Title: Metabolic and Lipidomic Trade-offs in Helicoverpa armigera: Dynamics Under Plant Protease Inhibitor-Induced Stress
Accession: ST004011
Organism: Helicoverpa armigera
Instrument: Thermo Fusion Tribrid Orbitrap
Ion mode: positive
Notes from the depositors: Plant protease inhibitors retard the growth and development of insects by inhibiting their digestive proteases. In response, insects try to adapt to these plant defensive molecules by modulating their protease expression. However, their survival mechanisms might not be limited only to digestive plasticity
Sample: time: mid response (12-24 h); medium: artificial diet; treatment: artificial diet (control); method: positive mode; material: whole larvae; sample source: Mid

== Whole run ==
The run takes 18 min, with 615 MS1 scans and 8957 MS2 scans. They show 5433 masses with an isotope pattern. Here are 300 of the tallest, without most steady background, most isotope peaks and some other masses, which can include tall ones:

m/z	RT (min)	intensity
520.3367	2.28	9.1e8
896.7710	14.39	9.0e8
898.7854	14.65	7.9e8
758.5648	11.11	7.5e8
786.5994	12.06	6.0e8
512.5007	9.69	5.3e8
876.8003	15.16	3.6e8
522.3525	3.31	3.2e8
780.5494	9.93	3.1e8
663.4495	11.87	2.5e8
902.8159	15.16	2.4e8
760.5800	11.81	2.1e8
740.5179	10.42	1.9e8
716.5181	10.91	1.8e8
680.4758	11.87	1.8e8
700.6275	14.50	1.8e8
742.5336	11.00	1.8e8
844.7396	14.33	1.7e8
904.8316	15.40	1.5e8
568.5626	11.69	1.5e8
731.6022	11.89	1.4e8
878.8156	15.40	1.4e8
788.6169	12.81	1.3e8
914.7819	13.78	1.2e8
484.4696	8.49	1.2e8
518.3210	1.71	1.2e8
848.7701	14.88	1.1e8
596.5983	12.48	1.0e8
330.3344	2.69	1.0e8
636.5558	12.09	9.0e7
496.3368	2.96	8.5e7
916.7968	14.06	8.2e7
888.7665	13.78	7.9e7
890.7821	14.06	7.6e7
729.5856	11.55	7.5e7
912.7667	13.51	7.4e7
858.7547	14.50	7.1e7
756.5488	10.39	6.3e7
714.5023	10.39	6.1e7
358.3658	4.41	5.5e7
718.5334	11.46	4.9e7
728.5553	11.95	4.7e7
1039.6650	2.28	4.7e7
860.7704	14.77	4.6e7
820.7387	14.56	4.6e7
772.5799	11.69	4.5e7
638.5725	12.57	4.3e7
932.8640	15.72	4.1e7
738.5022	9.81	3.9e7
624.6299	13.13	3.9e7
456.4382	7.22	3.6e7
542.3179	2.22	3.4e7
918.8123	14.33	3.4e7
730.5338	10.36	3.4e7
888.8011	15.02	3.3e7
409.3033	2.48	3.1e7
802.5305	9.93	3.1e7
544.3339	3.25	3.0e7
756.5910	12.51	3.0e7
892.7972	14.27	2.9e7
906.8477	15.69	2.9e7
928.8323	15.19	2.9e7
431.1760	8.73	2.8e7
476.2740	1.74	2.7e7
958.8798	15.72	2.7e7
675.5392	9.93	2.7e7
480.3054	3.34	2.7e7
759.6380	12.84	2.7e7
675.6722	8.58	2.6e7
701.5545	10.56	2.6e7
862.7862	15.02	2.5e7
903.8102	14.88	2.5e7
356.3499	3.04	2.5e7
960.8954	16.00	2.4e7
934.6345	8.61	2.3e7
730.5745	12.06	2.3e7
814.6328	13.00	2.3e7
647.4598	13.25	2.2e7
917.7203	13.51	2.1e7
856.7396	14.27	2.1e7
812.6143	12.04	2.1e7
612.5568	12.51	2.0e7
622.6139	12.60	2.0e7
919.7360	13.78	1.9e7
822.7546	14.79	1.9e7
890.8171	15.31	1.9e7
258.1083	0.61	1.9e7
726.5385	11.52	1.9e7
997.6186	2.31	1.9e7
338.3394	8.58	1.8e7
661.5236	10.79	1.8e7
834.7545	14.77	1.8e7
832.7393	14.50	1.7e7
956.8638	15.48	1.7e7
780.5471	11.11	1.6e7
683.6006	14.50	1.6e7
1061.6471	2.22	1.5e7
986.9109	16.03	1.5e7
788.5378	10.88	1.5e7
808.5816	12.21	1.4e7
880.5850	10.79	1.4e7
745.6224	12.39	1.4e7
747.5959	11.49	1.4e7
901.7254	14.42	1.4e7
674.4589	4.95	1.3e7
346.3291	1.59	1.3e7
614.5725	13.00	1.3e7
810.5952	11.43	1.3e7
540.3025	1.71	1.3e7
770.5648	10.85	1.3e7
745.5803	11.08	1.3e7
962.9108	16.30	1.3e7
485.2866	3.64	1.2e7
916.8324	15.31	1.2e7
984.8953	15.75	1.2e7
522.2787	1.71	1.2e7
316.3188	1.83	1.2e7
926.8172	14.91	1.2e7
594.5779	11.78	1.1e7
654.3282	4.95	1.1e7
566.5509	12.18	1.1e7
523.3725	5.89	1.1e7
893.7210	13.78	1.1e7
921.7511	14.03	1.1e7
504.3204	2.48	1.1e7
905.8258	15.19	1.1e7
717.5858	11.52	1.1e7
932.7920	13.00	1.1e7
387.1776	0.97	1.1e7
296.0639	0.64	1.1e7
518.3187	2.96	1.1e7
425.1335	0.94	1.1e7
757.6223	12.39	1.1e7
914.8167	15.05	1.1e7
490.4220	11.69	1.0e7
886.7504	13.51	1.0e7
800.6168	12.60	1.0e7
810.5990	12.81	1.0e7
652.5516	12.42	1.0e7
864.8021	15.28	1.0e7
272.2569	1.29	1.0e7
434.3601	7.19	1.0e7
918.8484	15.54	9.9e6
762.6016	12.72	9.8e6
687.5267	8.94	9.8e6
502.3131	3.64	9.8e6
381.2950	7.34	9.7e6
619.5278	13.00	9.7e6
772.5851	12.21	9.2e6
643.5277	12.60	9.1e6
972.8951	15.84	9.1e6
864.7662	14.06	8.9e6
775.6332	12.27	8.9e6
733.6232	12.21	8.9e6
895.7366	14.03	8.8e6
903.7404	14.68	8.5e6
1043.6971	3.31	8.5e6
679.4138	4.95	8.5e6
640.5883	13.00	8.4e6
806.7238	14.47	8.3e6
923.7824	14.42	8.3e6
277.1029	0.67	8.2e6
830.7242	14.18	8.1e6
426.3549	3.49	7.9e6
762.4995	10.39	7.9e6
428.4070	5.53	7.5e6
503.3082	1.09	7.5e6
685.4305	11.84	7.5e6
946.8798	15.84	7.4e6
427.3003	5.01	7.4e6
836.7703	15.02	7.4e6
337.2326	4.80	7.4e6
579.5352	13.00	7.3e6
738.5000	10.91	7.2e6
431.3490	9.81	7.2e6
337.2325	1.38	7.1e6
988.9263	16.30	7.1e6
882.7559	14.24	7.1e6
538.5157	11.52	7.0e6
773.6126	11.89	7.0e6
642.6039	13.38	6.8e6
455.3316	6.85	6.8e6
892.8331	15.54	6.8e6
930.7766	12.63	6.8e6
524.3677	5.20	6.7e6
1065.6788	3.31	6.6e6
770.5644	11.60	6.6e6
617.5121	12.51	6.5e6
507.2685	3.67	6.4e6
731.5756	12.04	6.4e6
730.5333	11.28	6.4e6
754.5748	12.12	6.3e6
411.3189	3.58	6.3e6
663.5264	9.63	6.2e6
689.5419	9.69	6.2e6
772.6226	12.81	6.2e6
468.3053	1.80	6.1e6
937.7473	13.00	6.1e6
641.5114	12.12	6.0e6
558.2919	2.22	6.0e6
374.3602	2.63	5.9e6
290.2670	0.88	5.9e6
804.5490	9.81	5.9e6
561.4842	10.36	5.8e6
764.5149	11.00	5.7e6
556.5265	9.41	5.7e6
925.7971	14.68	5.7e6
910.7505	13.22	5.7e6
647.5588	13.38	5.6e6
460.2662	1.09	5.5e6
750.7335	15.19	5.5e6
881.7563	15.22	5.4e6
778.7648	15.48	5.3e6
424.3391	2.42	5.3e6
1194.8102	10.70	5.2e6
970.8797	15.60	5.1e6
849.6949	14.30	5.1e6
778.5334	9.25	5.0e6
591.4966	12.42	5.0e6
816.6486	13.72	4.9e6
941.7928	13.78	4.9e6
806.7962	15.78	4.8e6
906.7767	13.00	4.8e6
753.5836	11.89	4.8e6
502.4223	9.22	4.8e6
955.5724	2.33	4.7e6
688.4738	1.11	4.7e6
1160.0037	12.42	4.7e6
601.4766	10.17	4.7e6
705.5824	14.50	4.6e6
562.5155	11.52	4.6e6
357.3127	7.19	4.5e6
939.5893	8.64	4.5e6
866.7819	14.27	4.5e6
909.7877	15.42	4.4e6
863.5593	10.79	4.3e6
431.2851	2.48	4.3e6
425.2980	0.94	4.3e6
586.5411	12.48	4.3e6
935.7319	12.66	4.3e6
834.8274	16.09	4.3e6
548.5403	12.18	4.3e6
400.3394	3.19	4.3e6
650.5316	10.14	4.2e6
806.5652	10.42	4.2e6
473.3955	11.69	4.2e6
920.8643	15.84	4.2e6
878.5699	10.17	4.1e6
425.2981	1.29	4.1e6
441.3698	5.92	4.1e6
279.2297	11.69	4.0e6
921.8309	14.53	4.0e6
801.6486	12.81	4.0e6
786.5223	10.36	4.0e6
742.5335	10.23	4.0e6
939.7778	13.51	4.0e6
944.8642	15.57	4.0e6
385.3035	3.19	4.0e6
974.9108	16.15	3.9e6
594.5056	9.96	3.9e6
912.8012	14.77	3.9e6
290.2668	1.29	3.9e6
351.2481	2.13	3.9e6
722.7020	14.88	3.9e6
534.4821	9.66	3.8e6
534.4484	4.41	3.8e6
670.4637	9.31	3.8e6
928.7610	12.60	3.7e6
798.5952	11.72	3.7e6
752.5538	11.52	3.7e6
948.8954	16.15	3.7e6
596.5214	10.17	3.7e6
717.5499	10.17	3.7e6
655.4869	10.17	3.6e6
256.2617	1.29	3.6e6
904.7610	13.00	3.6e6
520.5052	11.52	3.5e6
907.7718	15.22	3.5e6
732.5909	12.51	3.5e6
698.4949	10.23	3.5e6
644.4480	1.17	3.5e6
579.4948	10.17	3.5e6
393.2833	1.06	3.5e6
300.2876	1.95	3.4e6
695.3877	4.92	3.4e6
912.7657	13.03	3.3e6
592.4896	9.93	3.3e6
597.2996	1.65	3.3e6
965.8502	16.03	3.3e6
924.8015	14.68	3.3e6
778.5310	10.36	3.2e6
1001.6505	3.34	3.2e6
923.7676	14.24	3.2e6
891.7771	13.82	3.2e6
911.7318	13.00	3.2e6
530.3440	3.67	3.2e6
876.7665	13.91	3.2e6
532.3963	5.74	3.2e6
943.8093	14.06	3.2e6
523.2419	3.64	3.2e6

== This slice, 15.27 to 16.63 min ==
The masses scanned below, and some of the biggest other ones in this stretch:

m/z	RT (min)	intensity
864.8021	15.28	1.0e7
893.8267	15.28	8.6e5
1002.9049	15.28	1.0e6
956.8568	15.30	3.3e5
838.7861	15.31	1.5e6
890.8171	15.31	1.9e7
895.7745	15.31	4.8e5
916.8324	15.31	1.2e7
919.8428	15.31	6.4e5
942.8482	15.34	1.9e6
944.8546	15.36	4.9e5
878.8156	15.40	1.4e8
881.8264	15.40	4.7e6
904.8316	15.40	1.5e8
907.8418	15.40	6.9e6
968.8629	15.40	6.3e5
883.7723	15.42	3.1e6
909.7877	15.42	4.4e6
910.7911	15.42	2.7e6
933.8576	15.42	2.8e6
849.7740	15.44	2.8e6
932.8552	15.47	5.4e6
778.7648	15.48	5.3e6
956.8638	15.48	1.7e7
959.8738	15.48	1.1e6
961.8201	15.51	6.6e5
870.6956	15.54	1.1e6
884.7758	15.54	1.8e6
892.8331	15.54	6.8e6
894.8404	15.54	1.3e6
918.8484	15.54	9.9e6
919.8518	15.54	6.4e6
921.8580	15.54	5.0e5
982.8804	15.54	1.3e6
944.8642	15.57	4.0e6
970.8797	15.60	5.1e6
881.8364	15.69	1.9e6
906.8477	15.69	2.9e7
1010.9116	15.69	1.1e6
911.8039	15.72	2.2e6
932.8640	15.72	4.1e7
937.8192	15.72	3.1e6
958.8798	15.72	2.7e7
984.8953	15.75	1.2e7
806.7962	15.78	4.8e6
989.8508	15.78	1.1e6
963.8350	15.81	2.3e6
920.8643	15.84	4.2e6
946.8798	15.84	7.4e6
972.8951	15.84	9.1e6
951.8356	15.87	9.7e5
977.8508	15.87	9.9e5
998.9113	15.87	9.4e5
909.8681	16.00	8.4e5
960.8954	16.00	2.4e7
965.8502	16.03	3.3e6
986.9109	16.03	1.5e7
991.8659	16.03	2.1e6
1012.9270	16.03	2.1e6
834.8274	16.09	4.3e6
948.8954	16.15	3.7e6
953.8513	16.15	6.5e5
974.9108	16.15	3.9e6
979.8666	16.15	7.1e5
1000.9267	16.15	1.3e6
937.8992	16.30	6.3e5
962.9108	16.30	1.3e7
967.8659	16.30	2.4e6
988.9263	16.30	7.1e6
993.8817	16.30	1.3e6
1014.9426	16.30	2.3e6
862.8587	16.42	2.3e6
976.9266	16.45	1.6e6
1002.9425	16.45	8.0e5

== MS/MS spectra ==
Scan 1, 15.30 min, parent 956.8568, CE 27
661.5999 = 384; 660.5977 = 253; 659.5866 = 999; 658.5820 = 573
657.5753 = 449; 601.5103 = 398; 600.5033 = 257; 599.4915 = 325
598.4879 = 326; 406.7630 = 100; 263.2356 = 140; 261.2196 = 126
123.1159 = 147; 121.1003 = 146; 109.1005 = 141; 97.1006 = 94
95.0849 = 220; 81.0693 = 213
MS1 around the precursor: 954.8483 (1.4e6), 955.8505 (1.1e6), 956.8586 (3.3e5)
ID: Tentative composition C61H114NO6+. A better scan would help confirm this.
Peak assignments:
m/z 81.0693 C6H9+
m/z 95.0849 C7H11+
m/z 97.1006 C7H13+
m/z 109.1005 C8H13+
m/z 121.1003 C9H13+
m/z 123.1159 C9H15+
m/z 261.2196 C18H29O+
m/z 263.2356 C18H31O+
m/z 601.5103 C39H69O4+
m/z 657.5753 C43H77O4+
m/z 659.5866 C43H79O4+

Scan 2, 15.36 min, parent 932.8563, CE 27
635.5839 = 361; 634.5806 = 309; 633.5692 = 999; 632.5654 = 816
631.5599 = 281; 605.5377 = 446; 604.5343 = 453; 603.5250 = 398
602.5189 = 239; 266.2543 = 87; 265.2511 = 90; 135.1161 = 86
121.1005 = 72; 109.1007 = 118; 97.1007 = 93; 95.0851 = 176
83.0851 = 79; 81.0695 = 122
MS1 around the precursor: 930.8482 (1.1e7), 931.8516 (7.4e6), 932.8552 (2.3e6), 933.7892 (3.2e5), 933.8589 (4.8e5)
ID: Composition C59H114NO6+; not identified further. Likely class: Glycerolipids. A better scan would help confirm this.
Peak assignments:
m/z 81.0695 C6H9+
m/z 83.0851 C6H11+
m/z 95.0851 C7H11+
m/z 97.1007 C7H13+
m/z 109.1007 C8H13+
m/z 121.1005 C9H13+
m/z 135.1161 C10H15+
m/z 265.2511 C18H33O+
m/z 603.5250 C39H71O4+
m/z 631.5599 C41H75O4+
m/z 632.5654 C40H74NO4+
m/z 634.5806 C40H76NO4+

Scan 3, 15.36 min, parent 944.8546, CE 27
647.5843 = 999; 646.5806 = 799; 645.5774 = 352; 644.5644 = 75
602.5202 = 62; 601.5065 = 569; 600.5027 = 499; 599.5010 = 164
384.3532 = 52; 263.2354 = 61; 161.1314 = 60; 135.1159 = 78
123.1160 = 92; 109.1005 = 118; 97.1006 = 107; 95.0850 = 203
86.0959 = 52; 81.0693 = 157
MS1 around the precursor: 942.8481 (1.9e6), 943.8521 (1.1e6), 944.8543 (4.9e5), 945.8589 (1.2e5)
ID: Composition C60H114NO6+; not identified further. A better scan would help confirm this.
Peak assignments:
m/z 81.0693 C6H9+
m/z 95.0850 C7H11+
m/z 97.1006 C7H13+
m/z 109.1005 C8H13+
m/z 123.1160 C9H15+
m/z 135.1159 C10H15+
m/z 161.1314 C12H17+
m/z 263.2354 C18H31O+
m/z 644.5644 C41H74NO4+
m/z 645.5774 C42H77O4+
m/z 646.5806 C41H76NO4+

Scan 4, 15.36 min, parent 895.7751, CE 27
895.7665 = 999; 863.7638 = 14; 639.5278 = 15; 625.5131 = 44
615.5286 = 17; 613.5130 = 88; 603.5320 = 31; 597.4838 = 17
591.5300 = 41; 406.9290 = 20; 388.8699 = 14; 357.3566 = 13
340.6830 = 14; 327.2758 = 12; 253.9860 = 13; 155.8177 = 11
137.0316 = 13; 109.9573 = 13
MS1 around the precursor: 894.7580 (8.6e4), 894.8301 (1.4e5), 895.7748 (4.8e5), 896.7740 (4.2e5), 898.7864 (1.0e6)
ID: Tentative composition C56H104NaO6+.
Peak assignments:
m/z 597.4838 C37H66NaO4+
m/z 625.5131 C39H70NaO4+
m/z 639.5278 C40H72NaO4+
m/z 895.7665 C56H104NaO6+ (precursor)

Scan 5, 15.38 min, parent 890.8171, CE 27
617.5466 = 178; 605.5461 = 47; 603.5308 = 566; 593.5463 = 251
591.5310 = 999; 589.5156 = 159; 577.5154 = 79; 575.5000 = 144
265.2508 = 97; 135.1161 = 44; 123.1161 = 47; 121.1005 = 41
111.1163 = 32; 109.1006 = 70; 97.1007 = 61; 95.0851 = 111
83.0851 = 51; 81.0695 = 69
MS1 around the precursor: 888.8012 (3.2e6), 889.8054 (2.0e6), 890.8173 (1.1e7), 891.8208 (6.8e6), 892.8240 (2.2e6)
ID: Lipid: TG 53:2 (C56H104O6, [M+NH4]+). Only the total of carbons and double bonds is known.
Peak assignments:
m/z 81.0695 C6H9+
m/z 83.0851 C6H11+
m/z 95.0851 C7H11+
m/z 97.1007 C7H13+
m/z 109.1006 C8H13+
m/z 121.1005 C9H13+
m/z 123.1161 C9H15+
m/z 135.1161 C10H15+
m/z 265.2508 C18H33O+
m/z 575.5000 C37H67O4+
m/z 577.5154 C37H69O4+
m/z 589.5156 C38H69O4+
m/z 591.5310 C38H71O4+
m/z 593.5463 C38H73O4+
m/z 603.5308 C39H71O4+
m/z 605.5461 C39H73O4+
m/z 617.5466 C40H73O4+

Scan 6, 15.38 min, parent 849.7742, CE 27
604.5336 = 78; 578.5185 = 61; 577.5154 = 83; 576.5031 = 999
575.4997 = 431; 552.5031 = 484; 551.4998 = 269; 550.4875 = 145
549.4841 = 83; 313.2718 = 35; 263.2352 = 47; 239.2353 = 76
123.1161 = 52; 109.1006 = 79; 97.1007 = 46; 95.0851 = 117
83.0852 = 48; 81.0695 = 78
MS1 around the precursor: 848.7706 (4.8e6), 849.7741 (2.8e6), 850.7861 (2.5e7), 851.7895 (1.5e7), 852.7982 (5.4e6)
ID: Tentative composition C53H102NO6+.

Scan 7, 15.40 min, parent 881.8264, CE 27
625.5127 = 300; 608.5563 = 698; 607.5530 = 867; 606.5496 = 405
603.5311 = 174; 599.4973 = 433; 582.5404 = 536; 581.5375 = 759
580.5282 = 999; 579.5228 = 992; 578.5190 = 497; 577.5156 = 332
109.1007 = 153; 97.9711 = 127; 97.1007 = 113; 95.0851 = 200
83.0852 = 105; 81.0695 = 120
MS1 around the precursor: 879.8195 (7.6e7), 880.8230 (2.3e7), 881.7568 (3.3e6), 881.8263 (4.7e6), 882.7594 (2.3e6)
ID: Formula C54H105NO6 ([M+NH4]+), rings plus double bonds: 3. No structure assigned.
Peak assignments:
m/z 81.0695 C6H9+
m/z 83.0852 C6H11+
m/z 95.0851 C7H11+
m/z 97.1007 C7H13+
m/z 109.1007 C8H13+
m/z 577.5156 C32H69N2O6+
m/z 580.5282 C36H70NO4+
m/z 582.5404 C36H72NO4+
m/z 599.4973 C34H67N2O6+
m/z 603.5311 C34H71N2O6+
m/z 608.5563 C38H74NO4+

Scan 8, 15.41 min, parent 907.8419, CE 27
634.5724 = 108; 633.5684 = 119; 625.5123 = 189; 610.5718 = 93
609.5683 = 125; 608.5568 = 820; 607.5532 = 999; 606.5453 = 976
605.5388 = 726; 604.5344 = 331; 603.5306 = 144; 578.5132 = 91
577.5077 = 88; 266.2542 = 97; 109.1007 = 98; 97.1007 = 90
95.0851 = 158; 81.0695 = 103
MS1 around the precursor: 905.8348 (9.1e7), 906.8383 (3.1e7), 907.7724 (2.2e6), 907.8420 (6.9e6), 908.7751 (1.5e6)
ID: Composition C56H111N2O6+; not identified further. This ion alone may not settle the call.
Peak assignments:
m/z 81.0695 C6H9+
m/z 95.0851 C7H11+
m/z 97.1007 C7H13+
m/z 109.1007 C8H13+
m/z 577.5077 C32H69N2O6+
m/z 578.5132 C36H68NO4+
m/z 603.5306 C34H71N2O6+
m/z 605.5388 C34H73N2O6+
m/z 606.5453 C38H72NO4+
m/z 608.5568 C38H74NO4+
m/z 610.5718 C38H76NO4+
m/z 625.5123 C36H69N2O6+
m/z 633.5684 C36H77N2O6+
m/z 634.5724 C40H76NO4+

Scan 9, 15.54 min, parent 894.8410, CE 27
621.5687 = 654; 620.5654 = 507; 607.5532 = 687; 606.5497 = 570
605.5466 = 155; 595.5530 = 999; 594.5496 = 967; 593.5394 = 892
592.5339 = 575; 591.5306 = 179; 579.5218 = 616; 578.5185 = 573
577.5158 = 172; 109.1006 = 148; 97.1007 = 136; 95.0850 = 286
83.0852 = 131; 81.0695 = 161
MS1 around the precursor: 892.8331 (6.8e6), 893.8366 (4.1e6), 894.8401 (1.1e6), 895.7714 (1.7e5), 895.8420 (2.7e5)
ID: Tentative composition C56H112NO6+.
Peak assignments:
m/z 81.0695 C6H9+
m/z 83.0852 C6H11+
m/z 95.0850 C7H11+
m/z 97.1007 C7H13+
m/z 109.1006 C8H13+

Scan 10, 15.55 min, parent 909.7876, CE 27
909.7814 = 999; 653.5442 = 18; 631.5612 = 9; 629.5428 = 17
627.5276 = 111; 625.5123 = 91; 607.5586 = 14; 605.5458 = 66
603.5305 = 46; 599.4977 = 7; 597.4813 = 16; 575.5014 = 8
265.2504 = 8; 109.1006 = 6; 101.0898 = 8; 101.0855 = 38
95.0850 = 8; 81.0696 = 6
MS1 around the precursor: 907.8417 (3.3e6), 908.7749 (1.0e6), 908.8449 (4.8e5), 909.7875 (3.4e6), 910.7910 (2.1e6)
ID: C57H106NaO6+; most likely C57H106O6 as [M+Na]+. No structure assigned. Likely class: Glycerolipids.
Peak assignments:
m/z 81.0696 C6H9+
m/z 95.0850 C7H11+
m/z 109.1006 C8H13+
m/z 597.4813 C37H66NaO4+
m/z 625.5123 C39H70NaO4+
m/z 653.5442 C41H74NaO4+
m/z 909.7814 C57H106NaO6+ (precursor)

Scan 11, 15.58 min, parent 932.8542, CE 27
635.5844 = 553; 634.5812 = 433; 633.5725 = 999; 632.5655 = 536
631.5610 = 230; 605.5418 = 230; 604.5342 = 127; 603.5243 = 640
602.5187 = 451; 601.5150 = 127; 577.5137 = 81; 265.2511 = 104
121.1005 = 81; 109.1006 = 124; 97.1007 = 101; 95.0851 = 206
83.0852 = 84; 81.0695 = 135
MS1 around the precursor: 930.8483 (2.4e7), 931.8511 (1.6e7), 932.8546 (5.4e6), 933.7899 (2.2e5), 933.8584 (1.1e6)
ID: By mass alone: 97.1007 C7H13+, 83.0852 C6H11+. No confident formula. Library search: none.

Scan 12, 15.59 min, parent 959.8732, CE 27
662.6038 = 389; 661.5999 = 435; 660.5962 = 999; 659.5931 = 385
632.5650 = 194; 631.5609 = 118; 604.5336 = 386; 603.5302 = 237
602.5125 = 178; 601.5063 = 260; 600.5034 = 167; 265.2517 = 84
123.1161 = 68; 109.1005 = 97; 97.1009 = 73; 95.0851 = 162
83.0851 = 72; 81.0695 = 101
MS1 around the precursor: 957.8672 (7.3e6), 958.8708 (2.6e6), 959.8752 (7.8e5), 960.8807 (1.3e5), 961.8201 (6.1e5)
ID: Tentative composition C61H116NO6+. Likely class: Glycerolipids. What was isolated is the M+1 isotope of that ion.

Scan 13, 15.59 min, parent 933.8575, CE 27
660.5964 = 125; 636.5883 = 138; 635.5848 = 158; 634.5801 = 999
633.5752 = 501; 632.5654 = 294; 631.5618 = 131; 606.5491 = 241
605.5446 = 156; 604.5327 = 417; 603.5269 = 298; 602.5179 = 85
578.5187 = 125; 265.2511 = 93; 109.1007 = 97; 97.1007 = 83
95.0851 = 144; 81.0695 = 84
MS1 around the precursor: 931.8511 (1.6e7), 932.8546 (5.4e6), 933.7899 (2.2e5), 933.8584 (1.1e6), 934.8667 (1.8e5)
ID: Composition C58H113N2O6+; not identified further. This ion alone may not settle the call.
Peak assignments:
m/z 81.0695 C6H9+
m/z 95.0851 C7H11+
m/z 97.1007 C7H13+
m/z 109.1007 C8H13+
m/z 265.2511 C18H33O+
m/z 604.5327 C38H70NO4+
m/z 606.5491 C38H72NO4+
m/z 634.5801 C40H76NO4+
m/z 636.5883 C40H78NO4+

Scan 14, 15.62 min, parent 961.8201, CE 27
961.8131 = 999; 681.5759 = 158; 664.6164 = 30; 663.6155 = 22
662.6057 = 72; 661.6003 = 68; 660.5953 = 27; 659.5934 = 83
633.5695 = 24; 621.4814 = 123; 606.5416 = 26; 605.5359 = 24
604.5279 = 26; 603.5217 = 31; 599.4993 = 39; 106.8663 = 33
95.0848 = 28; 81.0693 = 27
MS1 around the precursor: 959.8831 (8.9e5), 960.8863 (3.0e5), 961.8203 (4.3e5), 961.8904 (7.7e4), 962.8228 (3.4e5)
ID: Tentative composition C61H110NaO6+.
Peak assignments:
m/z 81.0693 C6H9+
m/z 95.0848 C7H11+
m/z 621.4814 C39H66NaO4+
m/z 633.5695 C39H78NaO4+
m/z 661.6003 C41H82NaO4+
m/z 663.6155 C41H84NaO4+
m/z 961.8131 C61H110NaO6+ (precursor)

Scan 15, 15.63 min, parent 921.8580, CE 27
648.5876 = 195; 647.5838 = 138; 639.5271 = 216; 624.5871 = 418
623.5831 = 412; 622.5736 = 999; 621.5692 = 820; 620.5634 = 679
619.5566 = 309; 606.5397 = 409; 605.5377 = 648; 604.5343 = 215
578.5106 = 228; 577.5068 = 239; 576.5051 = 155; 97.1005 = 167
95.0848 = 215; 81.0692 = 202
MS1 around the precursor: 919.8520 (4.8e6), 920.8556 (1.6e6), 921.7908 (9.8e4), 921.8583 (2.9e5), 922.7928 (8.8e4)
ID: Composition C57H113N2O6+; not identified further. This ion alone may not settle the call.
Peak assignments:
m/z 81.0692 C6H9+
m/z 95.0848 C7H11+
m/z 97.1005 C7H13+
m/z 577.5068 C32H69N2O6+
m/z 578.5106 C36H68NO4+
m/z 605.5377 C34H73N2O6+
m/z 606.5397 C38H72NO4+
m/z 620.5634 C39H74NO4+
m/z 622.5736 C39H76NO4+
m/z 624.5871 C39H78NO4+
m/z 639.5271 C37H71N2O6+
m/z 647.5838 C37H79N2O6+
m/z 648.5876 C41H78NO4+

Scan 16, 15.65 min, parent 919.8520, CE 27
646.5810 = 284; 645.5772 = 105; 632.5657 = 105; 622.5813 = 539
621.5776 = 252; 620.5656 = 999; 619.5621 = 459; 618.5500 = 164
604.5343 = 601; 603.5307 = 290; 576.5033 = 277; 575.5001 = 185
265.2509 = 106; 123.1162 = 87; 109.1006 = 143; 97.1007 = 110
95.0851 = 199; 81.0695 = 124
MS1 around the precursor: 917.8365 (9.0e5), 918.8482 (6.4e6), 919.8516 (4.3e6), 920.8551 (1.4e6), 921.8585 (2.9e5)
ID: Composition C58H112NO6+; not identified further. Likely class: Glycerolipids. What was isolated is the M+1 isotope of that ion.

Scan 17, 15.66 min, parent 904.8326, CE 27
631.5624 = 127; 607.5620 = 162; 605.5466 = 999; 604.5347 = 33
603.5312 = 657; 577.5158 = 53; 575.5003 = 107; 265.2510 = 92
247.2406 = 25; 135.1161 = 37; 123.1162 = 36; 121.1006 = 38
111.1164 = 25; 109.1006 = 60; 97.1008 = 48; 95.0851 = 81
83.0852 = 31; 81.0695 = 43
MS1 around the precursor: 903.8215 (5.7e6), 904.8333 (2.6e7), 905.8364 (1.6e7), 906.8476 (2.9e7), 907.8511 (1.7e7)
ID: Elutes with scan 10, and the two masses fit one molecule, C57H106O6, as [M+Na]+ there and [M+NH4]+ here. Lipid: TG 54:2 (C57H106O6, [M+NH4]+).
Peak assignments:
m/z 81.0695 C6H9+
m/z 95.0851 C7H11+
m/z 97.1008 C7H13+
m/z 109.1006 C8H13+
m/z 265.2510 C18H33O+
m/z 575.5003 C37H67O4+
m/z 577.5158 C37H69O4+
m/z 603.5312 C39H71O4+
m/z 605.5466 C39H73O4+
m/z 607.5620 C39H75O4+
m/z 631.5624 C41H75O4+

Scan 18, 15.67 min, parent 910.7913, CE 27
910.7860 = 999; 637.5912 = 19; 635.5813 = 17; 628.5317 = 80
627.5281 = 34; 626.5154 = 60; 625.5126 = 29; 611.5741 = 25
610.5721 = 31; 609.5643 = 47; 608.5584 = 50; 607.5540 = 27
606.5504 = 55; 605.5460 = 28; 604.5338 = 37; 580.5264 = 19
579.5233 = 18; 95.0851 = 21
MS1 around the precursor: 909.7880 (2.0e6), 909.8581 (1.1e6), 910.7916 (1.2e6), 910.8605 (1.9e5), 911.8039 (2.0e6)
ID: No confident formula. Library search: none.

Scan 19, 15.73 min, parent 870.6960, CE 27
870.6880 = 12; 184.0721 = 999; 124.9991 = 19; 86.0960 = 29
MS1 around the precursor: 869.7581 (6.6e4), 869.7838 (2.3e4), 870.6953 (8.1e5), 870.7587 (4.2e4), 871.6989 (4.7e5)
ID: C50H97NO8P+; most likely C50H96NO8P as [M+H]+. No structure assigned.
Peak assignments:
m/z 184.0721 C5H15NO4P+
m/z 870.6880 C50H97NO8P+ (precursor)

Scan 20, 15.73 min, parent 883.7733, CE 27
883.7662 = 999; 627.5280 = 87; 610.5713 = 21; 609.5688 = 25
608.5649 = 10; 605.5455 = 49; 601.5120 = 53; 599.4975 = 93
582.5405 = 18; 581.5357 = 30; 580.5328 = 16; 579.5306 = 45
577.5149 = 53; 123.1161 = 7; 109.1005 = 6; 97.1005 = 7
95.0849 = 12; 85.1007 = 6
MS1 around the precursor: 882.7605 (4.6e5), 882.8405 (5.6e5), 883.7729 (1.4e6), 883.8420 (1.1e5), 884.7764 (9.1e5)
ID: C55H104NaO6+; most likely C55H104O6 as [M+Na]+. No structure assigned. Likely class: Glycerolipids.
Peak assignments:
m/z 85.1007 C6H13+
m/z 95.0849 C7H11+
m/z 97.1005 C7H13+
m/z 109.1005 C8H13+
m/z 123.1161 C9H15+
m/z 599.4975 C37H68NaO4+
m/z 627.5280 C39H72NaO4+
m/z 883.7662 C55H104NaO6+ (precursor)

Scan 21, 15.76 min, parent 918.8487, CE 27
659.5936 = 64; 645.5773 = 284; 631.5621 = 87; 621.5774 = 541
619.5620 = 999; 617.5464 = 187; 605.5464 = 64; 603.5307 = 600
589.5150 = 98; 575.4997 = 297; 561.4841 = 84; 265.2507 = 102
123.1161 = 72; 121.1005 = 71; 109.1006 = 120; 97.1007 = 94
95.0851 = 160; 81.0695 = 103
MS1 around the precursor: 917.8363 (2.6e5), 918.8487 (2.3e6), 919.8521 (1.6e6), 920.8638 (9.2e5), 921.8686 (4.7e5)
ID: Lipid: TG 55:2 (C58H108O6, [M+NH4]+).
Peak assignments:
m/z 81.0695 C6H9+
m/z 95.0851 C7H11+
m/z 97.1007 C7H13+
m/z 109.1006 C8H13+
m/z 121.1005 C9H13+
m/z 123.1161 C9H15+
m/z 265.2507 C18H33O+
m/z 561.4841 C36H65O4+
m/z 575.4997 C37H67O4+
m/z 589.5150 C38H69O4+
m/z 603.5307 C39H71O4+
m/z 605.5464 C39H73O4+
m/z 617.5464 C40H73O4+
m/z 619.5620 C40H75O4+
m/z 621.5774 C40H77O4+
m/z 631.5621 C41H75O4+
m/z 645.5773 C42H77O4+
m/z 659.5936 C43H79O4+

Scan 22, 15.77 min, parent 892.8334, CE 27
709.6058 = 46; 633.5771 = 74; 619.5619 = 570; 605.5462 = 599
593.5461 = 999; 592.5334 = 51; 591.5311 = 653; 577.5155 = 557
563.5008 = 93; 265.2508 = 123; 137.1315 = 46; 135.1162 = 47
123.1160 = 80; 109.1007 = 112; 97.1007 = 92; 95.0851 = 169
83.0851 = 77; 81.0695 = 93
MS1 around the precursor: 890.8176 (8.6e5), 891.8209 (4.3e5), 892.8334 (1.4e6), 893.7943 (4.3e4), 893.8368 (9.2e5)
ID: triacylglycerol; TG 53:1; C56H106O6; [M+NH4]+.
Peak assignments:
m/z 81.0695 C6H9+
m/z 83.0851 C6H11+
m/z 95.0851 C7H11+
m/z 97.1007 C7H13+
m/z 109.1007 C8H13+
m/z 123.1160 C9H15+
m/z 135.1162 C10H15+
m/z 137.1315 C10H17+
m/z 265.2508 C18H33O+
m/z 563.5008 C36H67O4+
m/z 577.5155 C37H69O4+
m/z 591.5311 C38H71O4+
m/z 593.5461 C38H73O4+
m/z 605.5462 C39H73O4+
m/z 619.5619 C40H75O4+
m/z 633.5771 C41H77O4+

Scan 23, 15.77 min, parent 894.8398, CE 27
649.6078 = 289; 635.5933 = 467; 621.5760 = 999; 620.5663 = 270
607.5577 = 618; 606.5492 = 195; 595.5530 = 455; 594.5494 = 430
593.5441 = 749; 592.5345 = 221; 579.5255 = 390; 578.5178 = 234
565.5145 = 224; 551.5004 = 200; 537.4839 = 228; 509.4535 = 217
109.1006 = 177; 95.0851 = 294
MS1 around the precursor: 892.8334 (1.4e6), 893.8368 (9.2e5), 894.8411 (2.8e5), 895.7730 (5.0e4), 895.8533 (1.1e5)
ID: Composition C56H112NO6+; not identified further.
Peak assignments:
m/z 95.0851 C7H11+
m/z 109.1006 C8H13+
m/z 509.4535 C32H61O4+
m/z 537.4839 C34H65O4+
m/z 551.5004 C35H67O4+
m/z 565.5145 C36H69O4+
m/z 579.5255 C37H71O4+
m/z 593.5441 C38H73O4+
m/z 594.5494 C37H72NO4+
m/z 607.5577 C39H75O4+
m/z 621.5760 C40H77O4+
m/z 635.5933 C41H79O4+
m/z 649.6078 C42H81O4+

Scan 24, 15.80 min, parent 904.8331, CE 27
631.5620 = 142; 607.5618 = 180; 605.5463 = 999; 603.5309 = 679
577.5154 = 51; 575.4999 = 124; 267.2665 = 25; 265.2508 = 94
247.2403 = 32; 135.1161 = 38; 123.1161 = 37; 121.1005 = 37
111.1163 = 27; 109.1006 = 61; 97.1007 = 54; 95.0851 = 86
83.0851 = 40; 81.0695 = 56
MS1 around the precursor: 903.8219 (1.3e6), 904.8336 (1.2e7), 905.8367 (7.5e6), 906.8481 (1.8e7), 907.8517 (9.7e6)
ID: This mass peaks at the same time as that of scan 10, and the two masses fit one molecule, C57H106O6, as [M+Na]+ there and [M+NH4]+ here. [M+NH4]+ of TG 54:2, C57H106O6 (rule-based lipid annotation). Sum composition; the individual chains are not resolved.
Peak assignments:
m/z 81.0695 C6H9+
m/z 83.0851 C6H11+
m/z 95.0851 C7H11+
m/z 97.1007 C7H13+
m/z 109.1006 C8H13+
m/z 265.2508 C18H33O+
m/z 575.4999 C37H67O4+
m/z 577.5154 C37H69O4+
m/z 603.5309 C39H71O4+
m/z 605.5463 C39H73O4+
m/z 607.5618 C39H75O4+
m/z 631.5620 C41H75O4+

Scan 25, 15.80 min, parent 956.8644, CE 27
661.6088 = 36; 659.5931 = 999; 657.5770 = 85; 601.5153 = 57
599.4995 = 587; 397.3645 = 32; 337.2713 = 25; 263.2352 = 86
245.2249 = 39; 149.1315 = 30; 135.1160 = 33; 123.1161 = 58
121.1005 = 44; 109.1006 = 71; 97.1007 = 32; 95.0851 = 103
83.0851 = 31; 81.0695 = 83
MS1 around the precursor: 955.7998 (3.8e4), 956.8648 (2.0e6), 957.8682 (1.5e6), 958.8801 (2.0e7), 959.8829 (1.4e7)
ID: Lipid: TG 58:4 (C61H110O6, [M+NH4]+). Sum composition; the individual chains are not resolved.
Peak assignments:
m/z 81.0695 C6H9+
m/z 95.0851 C7H11+
m/z 109.1006 C8H13+
m/z 121.1005 C9H13+
m/z 123.1161 C9H15+
m/z 263.2352 C18H31O+
m/z 599.4995 C39H67O4+
m/z 601.5153 C39H69O4+
m/z 657.5770 C43H77O4+
m/z 659.5931 C43H79O4+

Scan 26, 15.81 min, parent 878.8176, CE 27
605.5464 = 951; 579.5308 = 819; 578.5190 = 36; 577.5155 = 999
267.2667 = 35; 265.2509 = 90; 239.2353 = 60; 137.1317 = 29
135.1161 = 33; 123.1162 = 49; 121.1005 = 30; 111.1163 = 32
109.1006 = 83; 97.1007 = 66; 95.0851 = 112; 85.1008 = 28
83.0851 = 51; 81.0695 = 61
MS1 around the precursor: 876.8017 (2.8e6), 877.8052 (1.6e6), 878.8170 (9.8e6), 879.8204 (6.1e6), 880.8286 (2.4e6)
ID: Elutes with scan 20, and together they fit one molecule, C55H104O6, as [M+Na]+ there and [M+NH4]+ here. [M+NH4]+ of TG 52:1, C55H104O6 (rule-based lipid annotation). Sum composition; the individual chains are not resolved.
Peak assignments:
m/z 81.0695 C6H9+
m/z 83.0851 C6H11+
m/z 95.0851 C7H11+
m/z 97.1007 C7H13+
m/z 109.1006 C8H13+
m/z 123.1162 C9H15+
m/z 239.2353 C16H31O+
m/z 265.2509 C18H33O+
m/z 577.5155 C37H69O4+
m/z 579.5308 C37H71O4+
m/z 605.5464 C39H73O4+

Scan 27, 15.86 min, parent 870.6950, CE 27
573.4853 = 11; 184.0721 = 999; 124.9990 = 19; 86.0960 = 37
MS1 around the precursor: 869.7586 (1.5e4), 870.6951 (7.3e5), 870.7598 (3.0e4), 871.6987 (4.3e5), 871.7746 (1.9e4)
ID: C50H97NO8P+; most likely C50H96NO8P as [M+H]+. No structure assigned.
Peak assignments:
m/z 184.0721 C5H15NO4P+

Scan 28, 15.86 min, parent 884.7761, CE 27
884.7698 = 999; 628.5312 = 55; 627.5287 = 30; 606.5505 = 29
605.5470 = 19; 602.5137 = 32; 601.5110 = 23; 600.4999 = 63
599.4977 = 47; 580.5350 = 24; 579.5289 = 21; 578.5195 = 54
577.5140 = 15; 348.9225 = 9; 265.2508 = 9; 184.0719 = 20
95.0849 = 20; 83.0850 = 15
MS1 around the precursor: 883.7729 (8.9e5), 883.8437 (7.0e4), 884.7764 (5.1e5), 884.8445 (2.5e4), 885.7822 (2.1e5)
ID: By mass alone: 83.0850 C6H11+. No confident formula. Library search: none.

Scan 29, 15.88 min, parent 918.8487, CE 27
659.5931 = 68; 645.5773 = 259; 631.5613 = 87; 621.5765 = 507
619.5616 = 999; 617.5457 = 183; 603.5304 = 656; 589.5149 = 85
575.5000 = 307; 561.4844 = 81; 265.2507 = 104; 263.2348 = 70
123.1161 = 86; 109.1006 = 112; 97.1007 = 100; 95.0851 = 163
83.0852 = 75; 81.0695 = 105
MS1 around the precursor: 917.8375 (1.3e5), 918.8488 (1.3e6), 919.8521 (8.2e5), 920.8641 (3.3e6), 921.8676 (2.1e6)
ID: Lipid: TG 55:2 (C58H108O6, [M+NH4]+).
Peak assignments:
m/z 81.0695 C6H9+
m/z 83.0852 C6H11+
m/z 95.0851 C7H11+
m/z 97.1007 C7H13+
m/z 109.1006 C8H13+
m/z 123.1161 C9H15+
m/z 263.2348 C18H31O+
m/z 265.2507 C18H33O+
m/z 561.4844 C36H65O4+
m/z 575.5000 C37H67O4+
m/z 589.5149 C38H69O4+
m/z 603.5304 C39H71O4+
m/z 617.5457 C40H73O4+
m/z 619.5616 C40H75O4+
m/z 621.5765 C40H77O4+
m/z 631.5613 C41H75O4+
m/z 645.5773 C42H77O4+
m/z 659.5931 C43H79O4+

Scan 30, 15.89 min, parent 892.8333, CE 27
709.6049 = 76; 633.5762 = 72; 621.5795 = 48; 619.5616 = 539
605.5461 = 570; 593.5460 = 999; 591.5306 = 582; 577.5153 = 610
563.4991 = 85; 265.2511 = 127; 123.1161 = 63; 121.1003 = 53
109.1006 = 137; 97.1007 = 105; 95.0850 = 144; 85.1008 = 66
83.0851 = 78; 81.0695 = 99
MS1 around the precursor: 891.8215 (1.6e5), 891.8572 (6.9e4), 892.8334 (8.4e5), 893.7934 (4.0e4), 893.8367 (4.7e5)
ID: Level 3: TG 53:1 | C56H106O6 | [M+NH4]+. Sum composition; the individual chains are not resolved.
Peak assignments:
m/z 81.0695 C6H9+
m/z 83.0851 C6H11+
m/z 85.1008 C6H13+
m/z 95.0850 C7H11+
m/z 97.1007 C7H13+
m/z 109.1006 C8H13+
m/z 121.1003 C9H13+
m/z 123.1161 C9H15+
m/z 265.2511 C18H33O+
m/z 563.4991 C36H67O4+
m/z 577.5153 C37H69O4+
m/z 591.5306 C38H71O4+
m/z 593.5460 C38H73O4+
m/z 605.5461 C39H73O4+
m/z 619.5616 C40H75O4+
m/z 621.5795 C40H77O4+
m/z 633.5762 C41H77O4+

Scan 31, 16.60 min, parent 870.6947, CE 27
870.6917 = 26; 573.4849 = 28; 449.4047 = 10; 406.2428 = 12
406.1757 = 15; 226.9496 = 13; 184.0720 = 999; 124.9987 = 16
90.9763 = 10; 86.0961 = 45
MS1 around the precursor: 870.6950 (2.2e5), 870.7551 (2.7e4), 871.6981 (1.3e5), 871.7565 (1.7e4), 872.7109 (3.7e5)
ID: [M+H]+ of PC 42:2, C50H96NO8P (rule-based lipid annotation).
Peak assignments:
m/z 86.0961 C5H12N+
m/z 184.0720 C5H15NO4P+
m/z 870.6917 C50H97NO8P+ (precursor)

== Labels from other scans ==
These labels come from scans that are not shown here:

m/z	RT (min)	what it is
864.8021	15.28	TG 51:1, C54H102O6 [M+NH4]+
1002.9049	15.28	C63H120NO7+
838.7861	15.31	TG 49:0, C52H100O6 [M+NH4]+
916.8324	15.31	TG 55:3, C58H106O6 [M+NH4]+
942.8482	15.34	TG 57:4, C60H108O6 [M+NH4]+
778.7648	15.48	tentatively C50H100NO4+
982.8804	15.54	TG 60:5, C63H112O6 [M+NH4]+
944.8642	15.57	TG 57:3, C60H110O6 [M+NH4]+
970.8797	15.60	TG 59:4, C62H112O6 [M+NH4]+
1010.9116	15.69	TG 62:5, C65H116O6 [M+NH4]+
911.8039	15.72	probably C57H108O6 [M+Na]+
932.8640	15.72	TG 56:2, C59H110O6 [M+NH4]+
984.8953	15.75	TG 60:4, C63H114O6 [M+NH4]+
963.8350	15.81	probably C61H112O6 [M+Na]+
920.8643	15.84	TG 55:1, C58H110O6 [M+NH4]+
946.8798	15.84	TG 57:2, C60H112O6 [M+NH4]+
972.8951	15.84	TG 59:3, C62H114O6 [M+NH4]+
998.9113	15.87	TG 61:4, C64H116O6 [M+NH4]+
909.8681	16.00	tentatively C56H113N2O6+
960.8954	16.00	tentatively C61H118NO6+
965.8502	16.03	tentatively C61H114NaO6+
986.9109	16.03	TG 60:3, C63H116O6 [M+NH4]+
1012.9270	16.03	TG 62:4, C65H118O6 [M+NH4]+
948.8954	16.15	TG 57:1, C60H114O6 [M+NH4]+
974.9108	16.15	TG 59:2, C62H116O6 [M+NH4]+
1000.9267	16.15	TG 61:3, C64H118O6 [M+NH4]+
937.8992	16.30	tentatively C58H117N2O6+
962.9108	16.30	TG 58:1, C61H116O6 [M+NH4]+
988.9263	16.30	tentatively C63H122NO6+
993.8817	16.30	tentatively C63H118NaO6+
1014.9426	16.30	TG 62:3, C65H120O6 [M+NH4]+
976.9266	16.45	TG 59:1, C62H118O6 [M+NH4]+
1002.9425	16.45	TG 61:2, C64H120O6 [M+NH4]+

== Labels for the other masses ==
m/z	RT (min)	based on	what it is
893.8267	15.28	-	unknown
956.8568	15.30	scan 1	tentatively C61H114NO6+
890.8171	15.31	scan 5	TG 53:2, C56H104O6 [M+NH4]+
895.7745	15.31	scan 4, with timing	probably [M+Na]+ of the molecule that gives 890.8171 (TG 53:2)
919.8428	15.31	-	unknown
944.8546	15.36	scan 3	probably C60H114NO6+
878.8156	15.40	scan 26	TG 52:1, C55H104O6 [M+NH4]+
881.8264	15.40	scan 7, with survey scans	probably an isotope peak of 878.8156, and not the ion that its scan alone suggests
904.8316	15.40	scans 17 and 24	TG 54:2, C57H106O6 [M+NH4]+
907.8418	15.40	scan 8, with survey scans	probably an isotope peak of 904.8316, and not the ion that its scan alone suggests
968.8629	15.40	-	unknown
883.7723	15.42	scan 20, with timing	probably [M+Na]+ of the molecule that gives 878.8156 (TG 52:1)
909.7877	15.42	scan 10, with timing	probably [M+Na]+ of the molecule that gives 904.8316 (TG 54:2)
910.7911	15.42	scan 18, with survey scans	probably an isotope peak of 909.7877
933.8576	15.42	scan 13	probably C58H113N2O6+
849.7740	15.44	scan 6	perhaps an isotope peak of C53H102NO6+
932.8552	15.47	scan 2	probably C59H114NO6+
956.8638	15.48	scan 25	TG 58:4, C61H110O6 [M+NH4]+
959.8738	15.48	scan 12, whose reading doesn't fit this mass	unknown
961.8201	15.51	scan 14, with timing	probably [M+Na]+ of the molecule that gives 956.8638 (TG 58:4)
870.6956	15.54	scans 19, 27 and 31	PC 42:2, C50H96NO8P [M+H]+
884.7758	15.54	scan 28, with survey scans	probably an isotope peak of 883.7723
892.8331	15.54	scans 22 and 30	TG 53:1, C56H106O6 [M+NH4]+
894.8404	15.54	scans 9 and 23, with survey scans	probably an isotope peak of 892.8331, and not the ion that its scan alone suggests
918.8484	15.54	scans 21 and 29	TG 55:2, C58H108O6 [M+NH4]+
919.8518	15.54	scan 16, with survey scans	probably an isotope peak of 918.8484
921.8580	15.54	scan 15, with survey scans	probably an isotope peak of 918.8484, and not the ion that its scan alone suggests
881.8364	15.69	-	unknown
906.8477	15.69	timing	probably [M+NH4]+ of the molecule that gives 911.8039 (C57H108O6)
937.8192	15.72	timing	probably [M+Na]+ of the molecule that gives 932.8640 (TG 56:2)
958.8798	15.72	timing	probably [M+NH4]+ of the molecule that gives 963.8350 (C61H112O6)
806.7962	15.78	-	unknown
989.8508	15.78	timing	probably [M+Na]+ of the molecule that gives 984.8953 (TG 60:4)
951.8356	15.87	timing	probably [M+Na]+ of the molecule that gives 946.8798 (TG 57:2)
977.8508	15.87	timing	probably [M+Na]+ of the molecule that gives 972.8951 (TG 59:3)
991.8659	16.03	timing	probably [M+Na]+ of the molecule that gives 986.9109 (TG 60:3)
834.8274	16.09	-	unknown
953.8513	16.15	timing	probably [M+Na]+ of the molecule that gives 948.8954 (TG 57:1)
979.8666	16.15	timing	probably [M+Na]+ of the molecule that gives 974.9108 (TG 59:2)
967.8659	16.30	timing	probably [M+Na]+ of the molecule that gives 962.9108 (TG 58:1)
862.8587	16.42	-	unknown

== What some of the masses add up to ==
- At 15.31 min, 2 masses probably come from one molecule, TG 53:2 (C56H104O6): 890.8171 [M+NH4]+ and 895.7745 [M+Na]+.
- At 15.40 min, 2 masses probably come from one molecule, TG 54:2 (C57H106O6): 904.8316 [M+NH4]+ and 909.7877 [M+Na]+.
- At 15.40 min, 2 masses probably come from one molecule, TG 52:1 (C55H104O6): 878.8156 [M+NH4]+ and 883.7723 [M+Na]+.
- At 15.48 min, 2 masses probably come from one molecule, TG 58:4 (C61H110O6): 956.8638 [M+NH4]+ and 961.8201 [M+Na]+.
- At 15.72 min, 2 masses probably come from one molecule, TG 56:2 (C59H110O6): 932.8640 [M+NH4]+ and 937.8192 [M+Na]+.
- At 15.72 min, 2 masses probably come from one molecule, C57H108O6: 911.8039 [M+Na]+ and 906.8477 [M+NH4]+.
- At 15.75 min, 2 masses probably come from one molecule, TG 60:4 (C63H114O6): 984.8953 [M+NH4]+ and 989.8508 [M+Na]+.
- At 15.81 min, 2 masses probably come from one molecule, C61H112O6: 963.8350 [M+Na]+ and 958.8798 [M+NH4]+.
- At 15.84 min, 2 masses probably come from one molecule, TG 59:3 (C62H114O6): 972.8951 [M+NH4]+ and 977.8508 [M+Na]+.
- At 15.84 min, 2 masses probably come from one molecule, TG 57:2 (C60H112O6): 946.8798 [M+NH4]+ and 951.8356 [M+Na]+.
- At 16.03 min, 2 masses probably come from one molecule, TG 60:3 (C63H116O6): 986.9109 [M+NH4]+ and 991.8659 [M+Na]+.
- At 16.15 min, 2 masses probably come from one molecule, TG 59:2 (C62H116O6): 974.9108 [M+NH4]+ and 979.8666 [M+Na]+.
- At 16.15 min, 2 masses probably come from one molecule, TG 57:1 (C60H114O6): 948.8954 [M+NH4]+ and 953.8513 [M+Na]+.
- At 16.30 min, 2 masses probably come from one molecule, TG 58:1 (C61H116O6): 962.9108 [M+NH4]+ and 967.8659 [M+Na]+.